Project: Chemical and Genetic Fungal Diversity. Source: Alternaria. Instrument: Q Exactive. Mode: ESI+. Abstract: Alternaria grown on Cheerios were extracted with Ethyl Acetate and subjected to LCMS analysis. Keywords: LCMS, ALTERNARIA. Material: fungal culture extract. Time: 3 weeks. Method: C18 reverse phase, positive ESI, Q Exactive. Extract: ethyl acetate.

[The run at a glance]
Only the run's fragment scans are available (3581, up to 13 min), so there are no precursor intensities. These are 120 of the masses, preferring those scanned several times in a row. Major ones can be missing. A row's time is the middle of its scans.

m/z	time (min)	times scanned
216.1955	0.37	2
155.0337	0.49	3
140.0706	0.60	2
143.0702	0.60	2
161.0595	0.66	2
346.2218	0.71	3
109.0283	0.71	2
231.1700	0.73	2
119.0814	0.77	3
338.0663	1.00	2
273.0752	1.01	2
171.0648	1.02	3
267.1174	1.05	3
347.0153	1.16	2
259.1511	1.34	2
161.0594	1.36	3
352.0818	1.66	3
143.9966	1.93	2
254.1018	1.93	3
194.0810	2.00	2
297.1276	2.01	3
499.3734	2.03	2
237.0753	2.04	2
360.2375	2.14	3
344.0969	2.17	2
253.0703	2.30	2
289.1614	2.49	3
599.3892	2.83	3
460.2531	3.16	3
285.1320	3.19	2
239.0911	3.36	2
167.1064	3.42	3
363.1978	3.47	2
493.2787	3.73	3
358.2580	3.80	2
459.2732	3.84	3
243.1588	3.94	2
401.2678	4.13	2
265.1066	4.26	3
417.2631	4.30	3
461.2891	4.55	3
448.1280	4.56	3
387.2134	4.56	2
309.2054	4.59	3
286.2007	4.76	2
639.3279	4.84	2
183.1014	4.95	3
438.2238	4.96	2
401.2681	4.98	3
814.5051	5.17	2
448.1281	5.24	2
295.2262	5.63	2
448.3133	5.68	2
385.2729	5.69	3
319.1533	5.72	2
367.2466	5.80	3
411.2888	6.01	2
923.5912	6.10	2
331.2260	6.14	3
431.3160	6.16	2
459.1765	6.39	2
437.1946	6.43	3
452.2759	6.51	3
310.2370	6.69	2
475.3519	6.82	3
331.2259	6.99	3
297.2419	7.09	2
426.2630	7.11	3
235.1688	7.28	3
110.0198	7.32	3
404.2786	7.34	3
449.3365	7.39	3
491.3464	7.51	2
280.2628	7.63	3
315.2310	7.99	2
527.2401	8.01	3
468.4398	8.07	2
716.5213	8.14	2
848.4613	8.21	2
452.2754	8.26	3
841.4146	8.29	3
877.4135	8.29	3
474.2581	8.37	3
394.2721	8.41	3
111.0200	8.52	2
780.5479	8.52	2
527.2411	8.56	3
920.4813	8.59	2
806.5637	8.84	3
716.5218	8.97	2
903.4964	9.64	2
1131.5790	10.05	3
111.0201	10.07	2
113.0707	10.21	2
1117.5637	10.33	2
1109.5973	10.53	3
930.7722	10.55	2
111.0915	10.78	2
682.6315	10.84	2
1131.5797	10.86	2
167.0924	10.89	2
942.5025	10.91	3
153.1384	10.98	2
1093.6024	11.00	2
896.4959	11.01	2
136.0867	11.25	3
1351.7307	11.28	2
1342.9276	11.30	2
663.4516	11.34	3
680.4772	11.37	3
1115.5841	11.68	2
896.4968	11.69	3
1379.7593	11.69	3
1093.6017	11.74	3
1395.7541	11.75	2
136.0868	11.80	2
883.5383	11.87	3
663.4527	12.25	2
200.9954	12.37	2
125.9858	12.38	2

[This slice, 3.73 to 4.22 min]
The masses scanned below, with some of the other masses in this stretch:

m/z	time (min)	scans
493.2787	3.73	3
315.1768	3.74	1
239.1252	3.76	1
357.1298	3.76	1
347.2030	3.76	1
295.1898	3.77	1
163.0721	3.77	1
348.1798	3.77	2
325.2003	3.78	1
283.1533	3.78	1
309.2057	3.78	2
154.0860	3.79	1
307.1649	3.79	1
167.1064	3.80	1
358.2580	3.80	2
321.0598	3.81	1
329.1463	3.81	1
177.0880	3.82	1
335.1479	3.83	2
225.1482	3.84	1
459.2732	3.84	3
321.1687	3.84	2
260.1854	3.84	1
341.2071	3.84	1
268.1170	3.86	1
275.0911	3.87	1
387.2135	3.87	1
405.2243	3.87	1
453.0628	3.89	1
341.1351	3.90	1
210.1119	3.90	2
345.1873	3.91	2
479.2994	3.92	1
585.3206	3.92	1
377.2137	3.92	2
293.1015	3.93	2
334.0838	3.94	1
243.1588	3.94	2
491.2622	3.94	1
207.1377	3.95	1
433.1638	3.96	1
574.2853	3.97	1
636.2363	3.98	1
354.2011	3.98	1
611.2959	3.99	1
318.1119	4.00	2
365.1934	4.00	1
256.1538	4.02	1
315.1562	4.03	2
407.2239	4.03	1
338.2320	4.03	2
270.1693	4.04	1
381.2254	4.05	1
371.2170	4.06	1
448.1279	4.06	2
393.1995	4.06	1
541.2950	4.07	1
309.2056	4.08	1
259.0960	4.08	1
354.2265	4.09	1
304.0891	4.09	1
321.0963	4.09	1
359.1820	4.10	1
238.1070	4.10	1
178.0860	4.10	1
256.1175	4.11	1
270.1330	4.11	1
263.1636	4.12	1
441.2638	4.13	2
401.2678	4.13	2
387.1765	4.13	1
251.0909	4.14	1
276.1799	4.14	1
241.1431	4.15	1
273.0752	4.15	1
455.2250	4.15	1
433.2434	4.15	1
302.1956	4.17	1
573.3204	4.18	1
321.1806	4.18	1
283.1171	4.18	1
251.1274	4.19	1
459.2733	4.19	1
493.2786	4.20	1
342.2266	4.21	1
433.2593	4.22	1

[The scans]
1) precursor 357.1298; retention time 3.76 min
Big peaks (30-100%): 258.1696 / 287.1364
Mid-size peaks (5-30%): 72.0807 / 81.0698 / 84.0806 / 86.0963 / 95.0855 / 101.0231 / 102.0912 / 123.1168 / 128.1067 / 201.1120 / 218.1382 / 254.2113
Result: Small ions: 128.1067 C7H14NO+, 123.1168 C9H15+, 102.0912 C5H12NO+, 101.0231 C4H5O3+, 95.0855 C7H11+, 86.0963 C5H12N+, 84.0806 C5H10N+, 81.0698 C6H9+, 72.0807 C4H10N+.

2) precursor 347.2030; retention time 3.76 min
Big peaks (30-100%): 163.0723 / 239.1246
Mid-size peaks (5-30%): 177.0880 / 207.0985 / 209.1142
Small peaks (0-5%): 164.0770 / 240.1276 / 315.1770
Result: [M+H]+ of C13H26N6O5; best candidate, uncertain: COCNc1nc(N(COC)COC)nc(N(COC)COC)n1. (p = 0.69). Likely class: Triazines.
Annotated peaks:
- m/z 177.0880 C7H9N6+
- m/z 163.0723 C6H7N6+
Candidates for C13H26N6O5 [M+H]+, with the chance of each:
- COCNc1nc(N(COC)COC)nc(N(COC)COC)n1 (69%)
- something else (31%)

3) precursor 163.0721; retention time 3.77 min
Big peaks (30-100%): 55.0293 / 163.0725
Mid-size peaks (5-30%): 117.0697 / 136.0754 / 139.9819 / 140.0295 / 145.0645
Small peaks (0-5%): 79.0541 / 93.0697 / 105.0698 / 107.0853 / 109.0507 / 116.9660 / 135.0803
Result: Small ions: 109.0507 C4H5N4+, 107.0853 C8H11+, 93.0697 C7H9+, 79.0541 C6H7+, 55.0293 C2H3N2+.

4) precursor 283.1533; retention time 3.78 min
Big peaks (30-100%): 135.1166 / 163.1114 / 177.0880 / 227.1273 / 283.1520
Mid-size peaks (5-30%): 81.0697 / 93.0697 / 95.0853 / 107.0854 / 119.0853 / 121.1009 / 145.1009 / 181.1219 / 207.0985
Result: Best ion formula, uncertain: C15H23O5+. (p = 0.77).
Annotated peaks:
- m/z 283.1520 precursor
- m/z 227.1273 C12H19O4+ (C3H4O lost)
- m/z 181.1219 C11H17O2+
- m/z 163.1114 C11H15O+
- m/z 145.1009 C11H13+
- m/z 135.1166 C10H15+
- m/z 121.1009 C9H13+
- m/z 119.0853 C9H11+
- m/z 107.0854 C8H11+
- m/z 95.0853 C7H11+
- m/z 93.0697 C7H9+
- m/z 81.0697 C6H9+

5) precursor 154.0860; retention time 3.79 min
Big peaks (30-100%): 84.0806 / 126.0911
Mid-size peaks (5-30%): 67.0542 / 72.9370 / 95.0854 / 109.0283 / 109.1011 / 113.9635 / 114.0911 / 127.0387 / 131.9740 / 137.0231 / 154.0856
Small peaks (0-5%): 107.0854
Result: Ion formula C8H12NO2+; adduct and structure open. (p = 0.99).
Annotated peaks:
- m/z 154.0856 precursor
- m/z 126.0911 C7H12NO+ (CO lost)
- m/z 109.0283 C6H5O2+ (C2H7N lost)
- m/z 95.0854 C7H11+ (CHNO2 lost)
- m/z 84.0806 C5H10N+ (C3H2O2 lost)
- m/z 67.0542 C5H7+ (C3H5NO2 lost)
Candidates for C8H13NO3 [M+H-H2O]+, with the chance of each:
- 1-Acetamidocyclopentanecarboxylic acid, CC(=O)NC1(C(=O)O)CCCC1 (32%)
- something else (68%)

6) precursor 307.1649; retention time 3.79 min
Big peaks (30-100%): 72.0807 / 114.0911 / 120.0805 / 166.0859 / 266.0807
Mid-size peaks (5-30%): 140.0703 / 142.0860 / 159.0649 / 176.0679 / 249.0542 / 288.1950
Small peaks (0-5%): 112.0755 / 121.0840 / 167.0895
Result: [M+H]+ of C16H22N2O4; a weak lead is Acetyl-valyl-phenylalanine, CC(=O)NC(C(=O)NC(Cc1ccccc1)C(=O)O)C(C)C or something close to it. (p = 0.55). Likely class: Carboxylic acids and derivatives.
Annotated peaks:
- m/z 166.0859 C9H12NO2+
- m/z 159.0649 C7H11O4+
- m/z 142.0860 C7H12NO2+
- m/z 140.0703 C7H10NO2+
- m/z 120.0805 C8H10N+
- m/z 114.0911 C6H12NO+
- m/z 112.0755 C6H10NO+
- m/z 72.0807 C4H10N+

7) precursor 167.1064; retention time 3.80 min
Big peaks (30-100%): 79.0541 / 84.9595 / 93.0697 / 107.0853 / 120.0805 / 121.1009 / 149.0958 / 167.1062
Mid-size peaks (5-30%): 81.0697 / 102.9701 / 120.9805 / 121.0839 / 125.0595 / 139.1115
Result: Precursor loses H2O to 149.0958, C3H6 to 125.0595, CH2O2 to 121.1009, C2H4O2 to 107.0853. Small ions: 149.0958 C10H13O+, 139.1115 C9H15O+, 125.0595 C7H9O2+, 121.1009 C9H13+, 120.0805 C8H10N+, 107.0853 C8H11+, 93.0697 C7H9+, 81.0697 C6H9+, 79.0541 C6H7+.

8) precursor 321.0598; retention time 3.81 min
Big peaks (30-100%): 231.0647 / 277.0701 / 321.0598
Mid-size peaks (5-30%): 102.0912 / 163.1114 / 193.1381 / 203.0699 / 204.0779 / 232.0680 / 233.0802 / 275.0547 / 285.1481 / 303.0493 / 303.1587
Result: [M+H]+ of C15H12O8; a weak lead is alternarian acid, COc1cc(O)c(C(=O)O)c(-c2c(C)cc(C(=O)O)oc2=O)c1 or something close to it. (p = 0.54).
Annotated peaks:
- m/z 321.0598 precursor
- m/z 303.0493 C15H11O7+ (H2O lost)
- m/z 277.0701 C14H13O6+ (CO2 lost)
- m/z 275.0547 C14H11O6+ (CH2O2 lost)
- m/z 233.0802 C13H13O4+ (C2O4 lost)
- m/z 231.0647 C13H11O4+ (C2H2O4 lost)
- m/z 203.0699 C12H11O3+
Candidates for C15H12O8 [M+H]+, with the chance of each:
- alternarian acid, COc1cc(O)c(C(=O)O)c(-c2c(C)cc(C(=O)O)oc2=O)c1 (10%)
- Alternatain B, COc1cc(O)c(C(=O)O)c(-c2cc(=O)oc(C(=O)O)c2C)c1 (5%)
- something else (85%)

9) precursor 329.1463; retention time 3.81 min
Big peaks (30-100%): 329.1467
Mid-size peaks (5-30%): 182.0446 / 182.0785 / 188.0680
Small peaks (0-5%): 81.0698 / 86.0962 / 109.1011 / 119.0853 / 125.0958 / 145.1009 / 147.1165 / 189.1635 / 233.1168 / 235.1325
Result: Appears at about the same time as scan 6, and together they fit one molecule, C16H22N2O4, as [M+H]+ there and [M+Na]+ here. The ion is then C16H22N2NaO4+.
Annotated peaks:
- m/z 329.1467 precursor
- m/z 235.1325 C14H19O3+ (C2H3N2NaO lost)
- m/z 233.1168 C14H17O3+ (C2H5N2NaO lost)
- m/z 189.1635 C14H21+
- m/z 188.0680 C9H11NNaO2+
- m/z 182.0785 C7H13NNaO3+
- m/z 182.0446 C8H8NO4+
- m/z 147.1165 C11H15+
- m/z 145.1009 C11H13+
- m/z 125.0958 C8H13O+
- m/z 119.0853 C9H11+
- m/z 109.1011 C8H13+
- m/z 86.0962 C5H12N+
- m/z 81.0698 C6H9+

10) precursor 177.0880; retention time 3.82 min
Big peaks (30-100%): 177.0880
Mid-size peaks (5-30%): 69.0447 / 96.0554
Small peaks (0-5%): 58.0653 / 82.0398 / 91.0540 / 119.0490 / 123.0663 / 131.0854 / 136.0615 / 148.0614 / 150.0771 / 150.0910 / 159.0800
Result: Best ion formula, uncertain: C7H9N6+. (p = 0.81).
Annotated peaks:
- m/z 177.0880 precursor
- m/z 150.0771 C6H8N5+ (HCN lost)
- m/z 148.0614 C6H6N5+ (CH3N lost)
- m/z 136.0615 C5H6N5+ (C2H3N lost)
- m/z 123.0663 C5H7N4+ (C2H2N2 lost)
- m/z 96.0554 C4H6N3+ (C3H3N3 lost)
- m/z 82.0398 C3H4N3+ (C4H5N3 lost)
- m/z 69.0447 C3H5N2+

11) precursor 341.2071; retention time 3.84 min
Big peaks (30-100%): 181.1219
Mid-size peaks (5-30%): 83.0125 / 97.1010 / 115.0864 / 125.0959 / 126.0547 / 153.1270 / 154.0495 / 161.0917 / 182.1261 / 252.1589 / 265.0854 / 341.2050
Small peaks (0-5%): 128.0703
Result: Best ion formula, uncertain: C17H29N2O5+. (p = 0.56).
Annotated peaks:
- m/z 341.2050 precursor
- m/z 252.1589 C14H22NO3+ (C3H7NO2 lost)
- m/z 181.1219 C11H17O2+
- m/z 161.0917 C6H13N2O3+
- m/z 154.0495 C7H8NO3+
- m/z 153.1270 C10H17O+
- m/z 128.0703 C6H10NO2+
- m/z 126.0547 C6H8NO2+
- m/z 125.0959 C8H13O+
- m/z 115.0864 C5H11N2O+
- m/z 97.1010 C7H13+
- m/z 83.0125 C4H3O2+

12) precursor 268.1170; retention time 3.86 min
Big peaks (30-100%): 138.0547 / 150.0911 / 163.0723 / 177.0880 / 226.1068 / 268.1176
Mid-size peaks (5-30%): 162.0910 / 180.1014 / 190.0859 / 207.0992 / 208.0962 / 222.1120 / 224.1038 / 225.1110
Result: C13H18NO5+; most likely C13H17NO5 as [M+H]+. No structure assigned. This scan alone may not settle the call. (p = 0.92).
Annotated peaks:
- m/z 268.1176 precursor
- m/z 226.1068 C11H16NO4+ (C2H2O lost)
- m/z 225.1110 C12H17O4+ (HNCO lost)
- m/z 224.1038 C12H16O4+•
- m/z 222.1120 C12H16NO3+ (CH2O2 lost)
- m/z 208.0962 C11H14NO3+ (C2H4O2 lost)
- m/z 190.0859 C11H12NO2+ (C2H6O3 lost)
- m/z 180.1014 C10H14NO2+ (C3H4O3 lost)
- m/z 162.0910 C10H12NO+
- m/z 150.0911 C9H12NO+
- m/z 138.0547 C7H8NO2+
Candidates for C13H17NO5 [M+H]+, with the chance of each:
- CC(=O)OCc1ccc(C=O)n1CCCCC(=O)O (in silico) (8%)
- CC(=O)OCC(=O)c1cccn1CC(C)OC(C)=O (3%)
- something else (89%)

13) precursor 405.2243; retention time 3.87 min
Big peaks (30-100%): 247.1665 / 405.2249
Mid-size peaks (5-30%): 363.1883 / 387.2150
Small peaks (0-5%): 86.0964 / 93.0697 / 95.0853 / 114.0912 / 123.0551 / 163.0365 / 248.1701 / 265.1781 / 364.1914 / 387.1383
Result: C21H34NaO6+; most likely C21H34O6 as [M+Na]+. No structure assigned. (p = 0.82).
Annotated peaks:
- m/z 405.2249 precursor
- m/z 387.2150 C21H32NaO5+ (H2O lost)
- m/z 247.1665 C14H24NaO2+
- m/z 163.0365 C7H8NaO3+
- m/z 95.0853 C7H11+
- m/z 93.0697 C7H9+
Candidates for C21H34O6 [M+Na]+, with the chance of each:
- BCA 6, CC(CCC(O)C(C)(C)O)C1=CCC(C)(O)C1CC1=C(O)C(O)CCC1=O (9%)
- Bicycloalternarene B, CC(=CCCC(C)(O)C1CC2=C(CCC(O)C2=O)O1)CCC(O)C(C)(C)O (5%)
- Bicycloalternarene A, CC(C)=CCCC(C)(O)C(O)CCC(C)(O)C1CC2=C(CCC(O)C2=O)O1 (4%)
- something else (82%)

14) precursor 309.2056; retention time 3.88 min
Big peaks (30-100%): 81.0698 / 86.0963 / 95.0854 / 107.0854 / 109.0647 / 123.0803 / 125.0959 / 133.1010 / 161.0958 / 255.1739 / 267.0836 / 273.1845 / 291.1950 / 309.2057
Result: Precursor loses H2O to 291.1950, 2 H2O to 273.1845, 3 H2O to 255.1739. Small ions: 133.1010 C10H13+, 125.0959 C8H13O+, 123.0803 C8H11O+, 109.0647 C7H9O+, 107.0854 C8H11+, 95.0854 C7H11+, 86.0963 C5H12N+, 81.0698 C6H9+.

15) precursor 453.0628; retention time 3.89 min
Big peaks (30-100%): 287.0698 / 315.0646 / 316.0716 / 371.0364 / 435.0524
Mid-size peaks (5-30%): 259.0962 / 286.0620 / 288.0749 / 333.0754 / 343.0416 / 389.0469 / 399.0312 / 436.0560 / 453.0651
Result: C23H17O8S+; most likely C23H16O8S as [M+H]+. No structure assigned. (p = 0.77).
Annotated peaks:
- m/z 453.0651 precursor
- m/z 435.0524 C23H15O7S+ (H2O lost)
- m/z 389.0469 C22H13O5S+ (CH2O2 + H2O lost)
- m/z 343.0416 C21H11O3S+
- m/z 333.0754 C20H13O5+
- m/z 316.0716 C20H12O4+•
- m/z 315.0646 C20H11O4+
- m/z 287.0698 C19H11O3+
- m/z 286.0620 C19H10O3+•

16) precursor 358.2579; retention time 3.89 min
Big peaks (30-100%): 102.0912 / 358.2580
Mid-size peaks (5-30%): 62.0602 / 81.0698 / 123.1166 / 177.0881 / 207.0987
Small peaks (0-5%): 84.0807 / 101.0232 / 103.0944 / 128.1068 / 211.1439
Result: Best ion formula, uncertain: C19H36NO5+. (p = 0.61).
Annotated peaks:
- m/z 358.2580 precursor
- m/z 128.1068 C7H14NO+
- m/z 123.1166 C9H15+
- m/z 102.0912 C5H12NO+
- m/z 101.0232 C4H5O3+
- m/z 81.0698 C6H9+
- m/z 62.0602 C2H8NO+
Candidates for C19H35NO5 [M+H]+, with the chance of each:
- CCCCOC(=O)CCC(=O)OC1CC(C)(C)N(CCO)C(C)(C)C1 (in silico) (12%)
- something else (88%)

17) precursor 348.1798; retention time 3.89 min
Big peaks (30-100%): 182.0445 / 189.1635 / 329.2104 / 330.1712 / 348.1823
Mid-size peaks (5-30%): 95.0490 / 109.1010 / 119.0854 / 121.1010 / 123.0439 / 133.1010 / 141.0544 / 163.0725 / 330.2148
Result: Small ions: 141.0544 C7H9O3+, 133.1010 C10H13+, 123.0439 C7H7O2+, 121.1010 C9H13+, 119.0854 C9H11+, 109.1010 C8H13+, 95.0490 C6H7O+.

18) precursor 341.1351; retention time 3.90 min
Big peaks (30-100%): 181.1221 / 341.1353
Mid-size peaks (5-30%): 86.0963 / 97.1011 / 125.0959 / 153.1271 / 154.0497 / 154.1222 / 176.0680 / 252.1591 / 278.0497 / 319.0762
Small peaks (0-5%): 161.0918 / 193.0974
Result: Small ions: 161.0918 C6H13N2O3+, 154.1222 C9H16NO+, 154.0497 C7H8NO3+, 153.1271 C10H17O+, 125.0959 C8H13O+, 97.1011 C7H13+, 86.0963 C5H12N+.

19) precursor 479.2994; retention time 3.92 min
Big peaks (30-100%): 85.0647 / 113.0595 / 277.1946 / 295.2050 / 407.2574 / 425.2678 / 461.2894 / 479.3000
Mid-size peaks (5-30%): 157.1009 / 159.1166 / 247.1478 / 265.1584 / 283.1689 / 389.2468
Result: C27H43O7+; most likely C27H42O7 as [M+H]+. No structure assigned. (p = 0.86). Likely class: Steroids and steroid derivatives.
Annotated peaks:
- m/z 479.3000 precursor
- m/z 461.2894 C27H41O6+ (H2O lost)
- m/z 425.2678 C27H37O4+ (3 H2O lost)
- m/z 407.2574 C27H35O3+
- m/z 389.2468 C27H33O2+
- m/z 247.1478 C19H19+
- m/z 159.1166 C12H15+
- m/z 157.1009 C12H13+
- m/z 113.0595 C6H9O2+
- m/z 85.0647 C5H9O+

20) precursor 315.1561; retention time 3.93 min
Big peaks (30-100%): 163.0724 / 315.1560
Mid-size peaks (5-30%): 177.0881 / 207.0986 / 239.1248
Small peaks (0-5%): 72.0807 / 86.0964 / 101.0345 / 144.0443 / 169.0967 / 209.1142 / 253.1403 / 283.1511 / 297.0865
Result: Best ion formula, uncertain: C17H24NaO4+. This ion alone may not settle the call. (p = 0.82).
Annotated peaks:
- m/z 315.1560 precursor
- m/z 239.1248 C11H20NaO4+ (C6H4 lost)
- m/z 209.1142 C10H18NaO3+
- m/z 207.0986 C10H16NaO3+
- m/z 177.0881 C9H14NaO2+
- m/z 163.0724 C8H12NaO2+

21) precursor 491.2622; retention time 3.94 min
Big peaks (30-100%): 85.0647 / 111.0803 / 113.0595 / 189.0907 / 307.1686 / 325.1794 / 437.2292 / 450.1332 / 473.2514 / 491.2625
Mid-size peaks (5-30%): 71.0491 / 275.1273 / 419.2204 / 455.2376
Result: C27H39O8+; most likely C27H38O8 as [M+H]+. No structure assigned. (p = 0.83).
Annotated peaks:
- m/z 491.2625 precursor
- m/z 473.2514 C27H37O7+ (H2O lost)
- m/z 419.2204 C27H31O4+
- m/z 325.1794 C21H25O3+
- m/z 275.1273 C16H19O4+
- m/z 189.0907 C12H13O2+
- m/z 113.0595 C6H9O2+
- m/z 111.0803 C7H11O+
- m/z 85.0647 C5H9O+
- m/z 71.0491 C4H7O+

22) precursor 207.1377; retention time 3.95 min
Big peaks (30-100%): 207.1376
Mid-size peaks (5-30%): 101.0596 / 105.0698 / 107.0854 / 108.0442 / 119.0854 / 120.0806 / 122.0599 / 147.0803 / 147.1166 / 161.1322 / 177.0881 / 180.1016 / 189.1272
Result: Precursor loses H2O to 189.1272, CH2O2 to 161.1322, C2H4O2 to 147.1166. Small ions: 161.1322 C12H17+, 147.1166 C11H15+, 119.0854 C9H11+, 107.0854 C8H11+, 105.0698 C8H9+, 101.0596 C5H9O2+.

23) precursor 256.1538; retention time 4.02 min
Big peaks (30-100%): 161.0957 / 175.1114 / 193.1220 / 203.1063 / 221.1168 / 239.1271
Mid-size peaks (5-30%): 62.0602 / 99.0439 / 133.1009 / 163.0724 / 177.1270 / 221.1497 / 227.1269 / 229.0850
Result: Ion formula C13H22NO4+; adduct and structure open. (p = 1.00).
Annotated peaks:
- m/z 239.1271 C13H19O4+ (NH3 lost)
- m/z 227.1269 C12H19O4+ (CH3N lost)
- m/z 221.1168 C13H17O3+ (H2O + NH3 lost)
- m/z 203.1063 C13H15O2+ (2 H2O + NH3 lost)
- m/z 193.1220 C12H17O2+ (CH5NO2 lost)
- m/z 177.1270 C12H17O+ (CH5NO3 lost)
- m/z 175.1114 C12H15O+
- m/z 161.0957 C11H13O+
- m/z 133.1009 C10H13+
- m/z 99.0439 C5H7O2+

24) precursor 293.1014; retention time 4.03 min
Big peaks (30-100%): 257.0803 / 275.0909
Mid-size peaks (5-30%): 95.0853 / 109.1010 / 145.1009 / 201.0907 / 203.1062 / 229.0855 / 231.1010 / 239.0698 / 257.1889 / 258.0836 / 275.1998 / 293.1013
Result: C15H16O6, [M+H]+: Altenuene or an isomer (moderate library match). COc1cc(O)c2c(c1)C1=CC(O)C(O)CC1(C)OC2=O. (Benzopyrans).
Annotated peaks:
- m/z 293.1013 precursor
- m/z 275.0909 C15H15O5+ (H2O lost)
- m/z 257.0803 C15H13O4+ (2 H2O lost)
- m/z 239.0698 C15H11O3+ (3 H2O lost)
- m/z 231.1010 C14H15O3+ (CH2O3 lost)
- m/z 229.0855 C14H13O3+ (CH2O2 + H2O lost)
- m/z 203.1062 C13H15O2+ (C2H2O4 lost)
- m/z 201.0907 C13H13O2+ (C2H4O4 lost)

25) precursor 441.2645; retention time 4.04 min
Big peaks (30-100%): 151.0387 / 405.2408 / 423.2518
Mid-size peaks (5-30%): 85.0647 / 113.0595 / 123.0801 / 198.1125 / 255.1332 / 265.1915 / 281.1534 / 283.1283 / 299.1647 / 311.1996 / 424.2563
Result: Small ions: 123.0801 C8H11O+, 113.0595 C6H9O2+, 85.0647 C5H9O+.

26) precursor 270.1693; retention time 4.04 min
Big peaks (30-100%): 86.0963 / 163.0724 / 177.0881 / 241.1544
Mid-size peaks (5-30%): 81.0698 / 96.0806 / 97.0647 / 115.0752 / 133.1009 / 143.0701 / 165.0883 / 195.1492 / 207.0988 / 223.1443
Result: Ion formula C14H24NO4+; adduct and structure open. (p = 0.92).
Annotated peaks:
- m/z 143.0701 C7H11O3+
- m/z 133.1009 C10H13+
- m/z 115.0752 C6H11O2+
- m/z 97.0647 C6H9O+
- m/z 81.0698 C6H9+

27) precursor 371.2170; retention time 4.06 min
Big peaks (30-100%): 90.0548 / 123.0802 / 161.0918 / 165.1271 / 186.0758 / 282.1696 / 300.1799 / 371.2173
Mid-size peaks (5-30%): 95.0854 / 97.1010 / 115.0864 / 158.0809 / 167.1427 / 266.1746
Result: Best ion formula, uncertain: C18H31N2O6+. This ion alone may not settle the call. (p = 0.80).
Annotated peaks:
- m/z 371.2173 precursor
- m/z 300.1799 C15H26NO5+ (C3H5NO lost)
- m/z 282.1696 C15H24NO4+ (C3H7NO2 lost)
- m/z 266.1746 C15H24NO3+
- m/z 186.0758 C8H12NO4+
- m/z 167.1427 C11H19O+
- m/z 165.1271 C11H17O+
- m/z 161.0918 C6H13N2O3+
- m/z 158.0809 C7H12NO3+
- m/z 123.0802 C8H11O+
- m/z 115.0864 C5H11N2O+
- m/z 97.1010 C7H13+
- m/z 95.0854 C7H11+
- m/z 90.0548 C3H8NO2+

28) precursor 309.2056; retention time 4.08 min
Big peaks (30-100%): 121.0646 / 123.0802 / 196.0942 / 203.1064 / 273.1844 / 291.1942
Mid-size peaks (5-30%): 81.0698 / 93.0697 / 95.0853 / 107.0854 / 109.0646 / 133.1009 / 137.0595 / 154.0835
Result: Ion formula C18H29O4+; adduct and structure open. (p = 1.00).
Annotated peaks:
- m/z 291.1942 C18H27O3+ (H2O lost)
- m/z 273.1844 C18H25O2+ (2 H2O lost)
- m/z 137.0595 C8H9O2+
- m/z 133.1009 C10H13+
- m/z 123.0802 C8H11O+
- m/z 121.0646 C8H9O+
- m/z 109.0646 C7H9O+
- m/z 107.0854 C8H11+
- m/z 95.0853 C7H11+
- m/z 93.0697 C7H9+
- m/z 81.0698 C6H9+

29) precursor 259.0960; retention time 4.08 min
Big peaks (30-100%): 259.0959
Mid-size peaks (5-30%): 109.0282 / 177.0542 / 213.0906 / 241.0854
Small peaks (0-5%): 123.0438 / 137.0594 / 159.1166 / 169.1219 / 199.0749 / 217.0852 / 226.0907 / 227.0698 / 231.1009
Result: C15H15O4+; most likely C15H14O4 as [M+H]+. No structure assigned. (p = 0.93).
Annotated peaks:
- m/z 259.0959 precursor
- m/z 241.0854 C15H13O3+ (H2O lost)
- m/z 231.1009 C14H15O3+ (CO lost)
- m/z 227.0698 C14H11O3+ (CH4O lost)
- m/z 217.0852 C13H13O3+ (C2H2O lost)
- m/z 213.0906 C14H13O2+ (CH2O2 lost)
- m/z 199.0749 C13H11O2+ (C2H4O2 lost)
- m/z 177.0542 C10H9O3+ (C5H6O lost)
- m/z 159.1166 C12H15+ (C3O4 lost)
- m/z 137.0594 C8H9O2+
- m/z 123.0438 C7H7O2+
- m/z 109.0282 C6H5O2+

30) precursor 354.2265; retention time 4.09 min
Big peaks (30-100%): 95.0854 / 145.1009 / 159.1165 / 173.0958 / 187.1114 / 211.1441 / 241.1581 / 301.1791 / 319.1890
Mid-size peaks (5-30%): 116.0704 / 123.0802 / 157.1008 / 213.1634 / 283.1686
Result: Ion formula C19H32NO5+; adduct and structure open. (p = 0.99).
Annotated peaks:
- m/z 319.1890 C19H27O4+ (H2O + NH3 lost)
- m/z 301.1791 C19H25O3+ (2 H2O + NH3 lost)
- m/z 283.1686 C19H23O2+
- m/z 241.1581 C17H21O+
- m/z 213.1634 C16H21+
- m/z 187.1114 C13H15O+
- m/z 173.0958 C12H13O+
- m/z 159.1165 C12H15+
- m/z 157.1008 C12H13+
- m/z 145.1009 C11H13+
- m/z 123.0802 C8H11O+
- m/z 95.0854 C7H11+

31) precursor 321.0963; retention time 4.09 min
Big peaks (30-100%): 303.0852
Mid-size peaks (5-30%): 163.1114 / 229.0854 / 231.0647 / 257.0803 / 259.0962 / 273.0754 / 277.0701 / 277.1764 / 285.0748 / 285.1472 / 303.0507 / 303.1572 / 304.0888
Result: C16H17O7+; most likely C16H16O7 as [M+H]+. No structure assigned. (p = 0.83).
Annotated peaks:
- m/z 303.0852 C16H15O6+ (H2O lost)
- m/z 285.0748 C16H13O5+ (2 H2O lost)
- m/z 277.0701 C14H13O6+ (C2H4O lost)
- m/z 273.0754 C15H13O5+ (CH4O2 lost)
- m/z 259.0962 C15H15O4+ (CH2O3 lost)
- m/z 257.0803 C15H13O4+ (CH2O2 + H2O lost)
- m/z 231.0647 C13H11O4+ (C3H6O3 lost)
- m/z 229.0854 C14H13O3+ (C2H4O4 lost)

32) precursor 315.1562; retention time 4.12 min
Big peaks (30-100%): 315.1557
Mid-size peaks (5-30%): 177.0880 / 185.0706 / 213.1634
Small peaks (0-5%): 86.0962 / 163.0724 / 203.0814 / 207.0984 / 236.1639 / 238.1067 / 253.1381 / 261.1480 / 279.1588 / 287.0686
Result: Best ion formula, uncertain: C17H24NaO4+. This ion alone may not settle the call. (p = 0.78).
Annotated peaks:
- m/z 315.1557 precursor
- m/z 279.1588 C16H23O4+ (CHNa lost)
- m/z 261.1480 C16H21O3+ (CH3NaO lost)
- m/z 213.1634 C16H21+
- m/z 207.0984 C10H16NaO3+
- m/z 177.0880 C9H14NaO2+
- m/z 163.0724 C8H12NaO2+

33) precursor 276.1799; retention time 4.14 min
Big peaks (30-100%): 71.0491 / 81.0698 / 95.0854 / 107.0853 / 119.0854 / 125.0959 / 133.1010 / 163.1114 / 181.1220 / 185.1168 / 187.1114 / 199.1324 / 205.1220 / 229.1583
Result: C13H26NO5+; most likely C13H22O5 as [M+NH4]+. No structure assigned. (p = 0.93).
Annotated peaks:
- m/z 205.1220 C13H17O2+
- m/z 199.1324 C11H19O3+ (C2H7NO2 lost)
- m/z 187.1114 C13H15O+
- m/z 185.1168 C10H17O3+ (C3H9NO2 lost)
- m/z 181.1220 C11H17O2+
- m/z 163.1114 C11H15O+
- m/z 133.1010 C10H13+
- m/z 125.0959 C8H13O+
- m/z 119.0854 C9H11+
- m/z 107.0853 C8H11+
- m/z 95.0854 C7H11+
- m/z 81.0698 C6H9+
- m/z 71.0491 C4H7O+

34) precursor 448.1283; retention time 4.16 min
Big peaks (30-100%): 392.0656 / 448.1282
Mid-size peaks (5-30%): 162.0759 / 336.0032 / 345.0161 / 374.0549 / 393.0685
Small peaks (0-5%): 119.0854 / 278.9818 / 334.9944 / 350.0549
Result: Reads as metal adduct ion. (p = 0.50)

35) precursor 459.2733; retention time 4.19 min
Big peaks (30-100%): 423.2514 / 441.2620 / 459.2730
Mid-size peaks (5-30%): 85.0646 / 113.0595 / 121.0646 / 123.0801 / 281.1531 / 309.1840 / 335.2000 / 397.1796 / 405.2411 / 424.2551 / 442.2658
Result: C27H39O6+; most likely C27H38O6 as [M+H]+. No structure assigned. (p = 0.71). Likely class: Steroids and steroid derivatives.
Annotated peaks:
- m/z 459.2730 precursor
- m/z 441.2620 C27H37O5+ (H2O lost)
- m/z 423.2514 C27H35O4+ (2 H2O lost)
- m/z 405.2411 C27H33O3+ (3 H2O lost)
- m/z 309.1840 C21H25O2+
- m/z 281.1531 C19H21O2+
- m/z 123.0801 C8H11O+
- m/z 121.0646 C8H9O+
- m/z 113.0595 C6H9O2+
- m/z 85.0646 C5H9O+

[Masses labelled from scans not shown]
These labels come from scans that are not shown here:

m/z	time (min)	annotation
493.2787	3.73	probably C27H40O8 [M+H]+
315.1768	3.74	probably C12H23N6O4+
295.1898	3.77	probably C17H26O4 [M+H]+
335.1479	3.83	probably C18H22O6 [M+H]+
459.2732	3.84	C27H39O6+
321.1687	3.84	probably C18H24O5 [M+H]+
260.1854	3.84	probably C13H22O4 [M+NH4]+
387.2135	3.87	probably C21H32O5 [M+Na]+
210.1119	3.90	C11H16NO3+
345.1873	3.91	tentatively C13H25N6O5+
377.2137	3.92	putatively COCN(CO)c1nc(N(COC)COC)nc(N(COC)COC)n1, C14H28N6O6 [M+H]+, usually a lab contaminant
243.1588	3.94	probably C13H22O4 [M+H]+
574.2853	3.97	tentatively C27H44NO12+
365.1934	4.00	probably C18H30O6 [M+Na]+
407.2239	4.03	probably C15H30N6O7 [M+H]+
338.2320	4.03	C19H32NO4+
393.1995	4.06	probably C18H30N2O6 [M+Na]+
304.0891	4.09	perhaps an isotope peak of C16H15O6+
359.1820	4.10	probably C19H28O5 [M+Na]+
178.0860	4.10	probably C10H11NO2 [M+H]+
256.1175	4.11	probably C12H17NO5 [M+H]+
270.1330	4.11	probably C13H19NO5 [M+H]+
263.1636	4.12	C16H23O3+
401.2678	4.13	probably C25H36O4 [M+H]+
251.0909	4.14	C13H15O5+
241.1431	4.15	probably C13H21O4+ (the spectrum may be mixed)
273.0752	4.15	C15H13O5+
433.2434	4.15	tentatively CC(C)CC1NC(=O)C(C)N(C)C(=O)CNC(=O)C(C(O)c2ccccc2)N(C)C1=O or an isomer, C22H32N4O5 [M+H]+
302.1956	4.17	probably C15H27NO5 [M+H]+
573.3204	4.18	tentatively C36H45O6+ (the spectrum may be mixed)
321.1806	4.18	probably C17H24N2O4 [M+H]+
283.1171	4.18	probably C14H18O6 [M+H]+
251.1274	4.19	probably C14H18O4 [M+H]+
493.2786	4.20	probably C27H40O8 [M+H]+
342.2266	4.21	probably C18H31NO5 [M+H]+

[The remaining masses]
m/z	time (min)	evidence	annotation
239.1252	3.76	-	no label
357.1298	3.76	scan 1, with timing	probably [M+Na]+ of the molecule that gives 335.1479 (C18H22O6)
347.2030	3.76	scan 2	tentatively COCNc1nc(N(COC)COC)nc(N(COC)COC)n1, C13H26N6O5 [M+H]+, usually a lab contaminant
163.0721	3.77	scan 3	no label
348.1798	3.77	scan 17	no label
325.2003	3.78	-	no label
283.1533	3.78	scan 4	tentatively C15H23O5+
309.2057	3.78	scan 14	no label
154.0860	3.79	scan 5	C8H12NO2+
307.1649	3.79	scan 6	tentatively Acetyl-valyl-phenylalanine or an isomer, C16H22N2O4 [M+H]+
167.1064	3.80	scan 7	no label
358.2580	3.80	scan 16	tentatively C19H36NO5+
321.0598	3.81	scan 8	tentatively alternarian acid or an isomer, C15H12O8 [M+H]+
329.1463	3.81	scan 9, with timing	probably [M+Na]+ of the molecule that gives 307.1649 (tentatively Acetyl-valyl-phenylalanine or an isomer)
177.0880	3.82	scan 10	tentatively C7H9N6+
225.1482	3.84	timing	probably [M+H-H2O]+ of the molecule that gives 260.1854 (C13H22O4)
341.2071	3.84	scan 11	tentatively C17H29N2O5+
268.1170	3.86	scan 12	probably C13H17NO5 [M+H]+
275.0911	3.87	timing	probably [M+H-H2O]+ of the molecule that gives 293.1015 (tentatively Altenuene or an isomer)
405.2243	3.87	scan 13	probably C21H34O6 [M+Na]+
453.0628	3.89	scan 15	probably C23H16O8S [M+H]+
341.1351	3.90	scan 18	no label
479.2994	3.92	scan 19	probably C27H42O7 [M+H]+
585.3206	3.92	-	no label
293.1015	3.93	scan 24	tentatively Altenuene or an isomer, C15H16O6 [M+H]+
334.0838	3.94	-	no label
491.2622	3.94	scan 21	probably C27H38O8 [M+H]+
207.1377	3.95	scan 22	no label
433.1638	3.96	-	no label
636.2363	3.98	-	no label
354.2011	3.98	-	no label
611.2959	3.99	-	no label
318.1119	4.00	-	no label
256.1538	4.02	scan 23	C13H22NO4+
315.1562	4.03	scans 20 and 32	tentatively C17H24NaO4+
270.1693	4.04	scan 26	C14H24NO4+
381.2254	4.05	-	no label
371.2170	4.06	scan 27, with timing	probably [M+H]+ of the molecule that gives 393.1995 (C18H30N2O6)
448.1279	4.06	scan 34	probably a metal adduct ion
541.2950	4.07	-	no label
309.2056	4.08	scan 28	C18H29O4+
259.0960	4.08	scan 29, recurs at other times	probably C15H14O4 [M+H]+ (perhaps background, or a peak's tail)
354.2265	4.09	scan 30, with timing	probably [M+NH4]+ of the molecule that gives 359.1820 (C19H28O5)
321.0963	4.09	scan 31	probably C16H16O7 [M+H]+
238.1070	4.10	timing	probably [M+H-H2O]+ of the molecule that gives 256.1175 (C12H17NO5)
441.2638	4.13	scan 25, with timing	probably [M+H-H2O]+ of the molecule that gives 459.2733 (C27H38O6)
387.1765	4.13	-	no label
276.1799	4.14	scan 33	probably C13H22O5 [M+NH4]+
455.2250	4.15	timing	probably [M+Na]+ of the molecule that gives 433.2434 (C22H32N4O5)
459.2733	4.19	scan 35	probably C27H38O6 [M+H]+
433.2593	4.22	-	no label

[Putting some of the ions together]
- At 3.79 min, 2 masses probably come from one molecule, tentatively Acetyl-valyl-phenylalanine or an isomer (C16H22N2O4): 307.1649 [M+H]+ and 329.1463 [M+Na]+.
- At 3.83 min, 2 masses probably come from one molecule, C18H22O6: 335.1479 [M+H]+ and 357.1298 [M+Na]+.
- At 3.84 min, 2 masses probably come from one molecule, C13H22O4: 260.1854 [M+NH4]+ and 225.1482 [M+H-H2O]+.
- At 3.93 min, 2 masses probably come from one molecule, tentatively Altenuene or an isomer (C15H16O6): 293.1015 [M+H]+ and 275.0911 [M+H-H2O]+.
- At 4.06 min, 2 masses probably come from one molecule, C18H30N2O6: 393.1995 [M+Na]+ and 371.2170 [M+H]+.
- At 4.10 min, 2 masses probably come from one molecule, C19H28O5: 359.1820 [M+Na]+ and 354.2265 [M+NH4]+.
- At 4.11 min, 2 masses probably come from one molecule, C12H17NO5: 256.1175 [M+H]+ and 238.1070 [M+H-H2O]+.
- At 4.15 min, 2 masses probably come from one molecule, tentatively CC(C)CC1NC(=O)C(C)N(C)C(=O)CNC(=O)C(C(O)c2ccccc2)N(C)C1=O or an isomer (C22H32N4O5): 433.2434 [M+H]+ and 455.2250 [M+Na]+.
- At 4.19 min, 2 masses probably come from one molecule, C27H38O6: 459.2733 [M+H]+ and 441.2638 [M+H-H2O]+.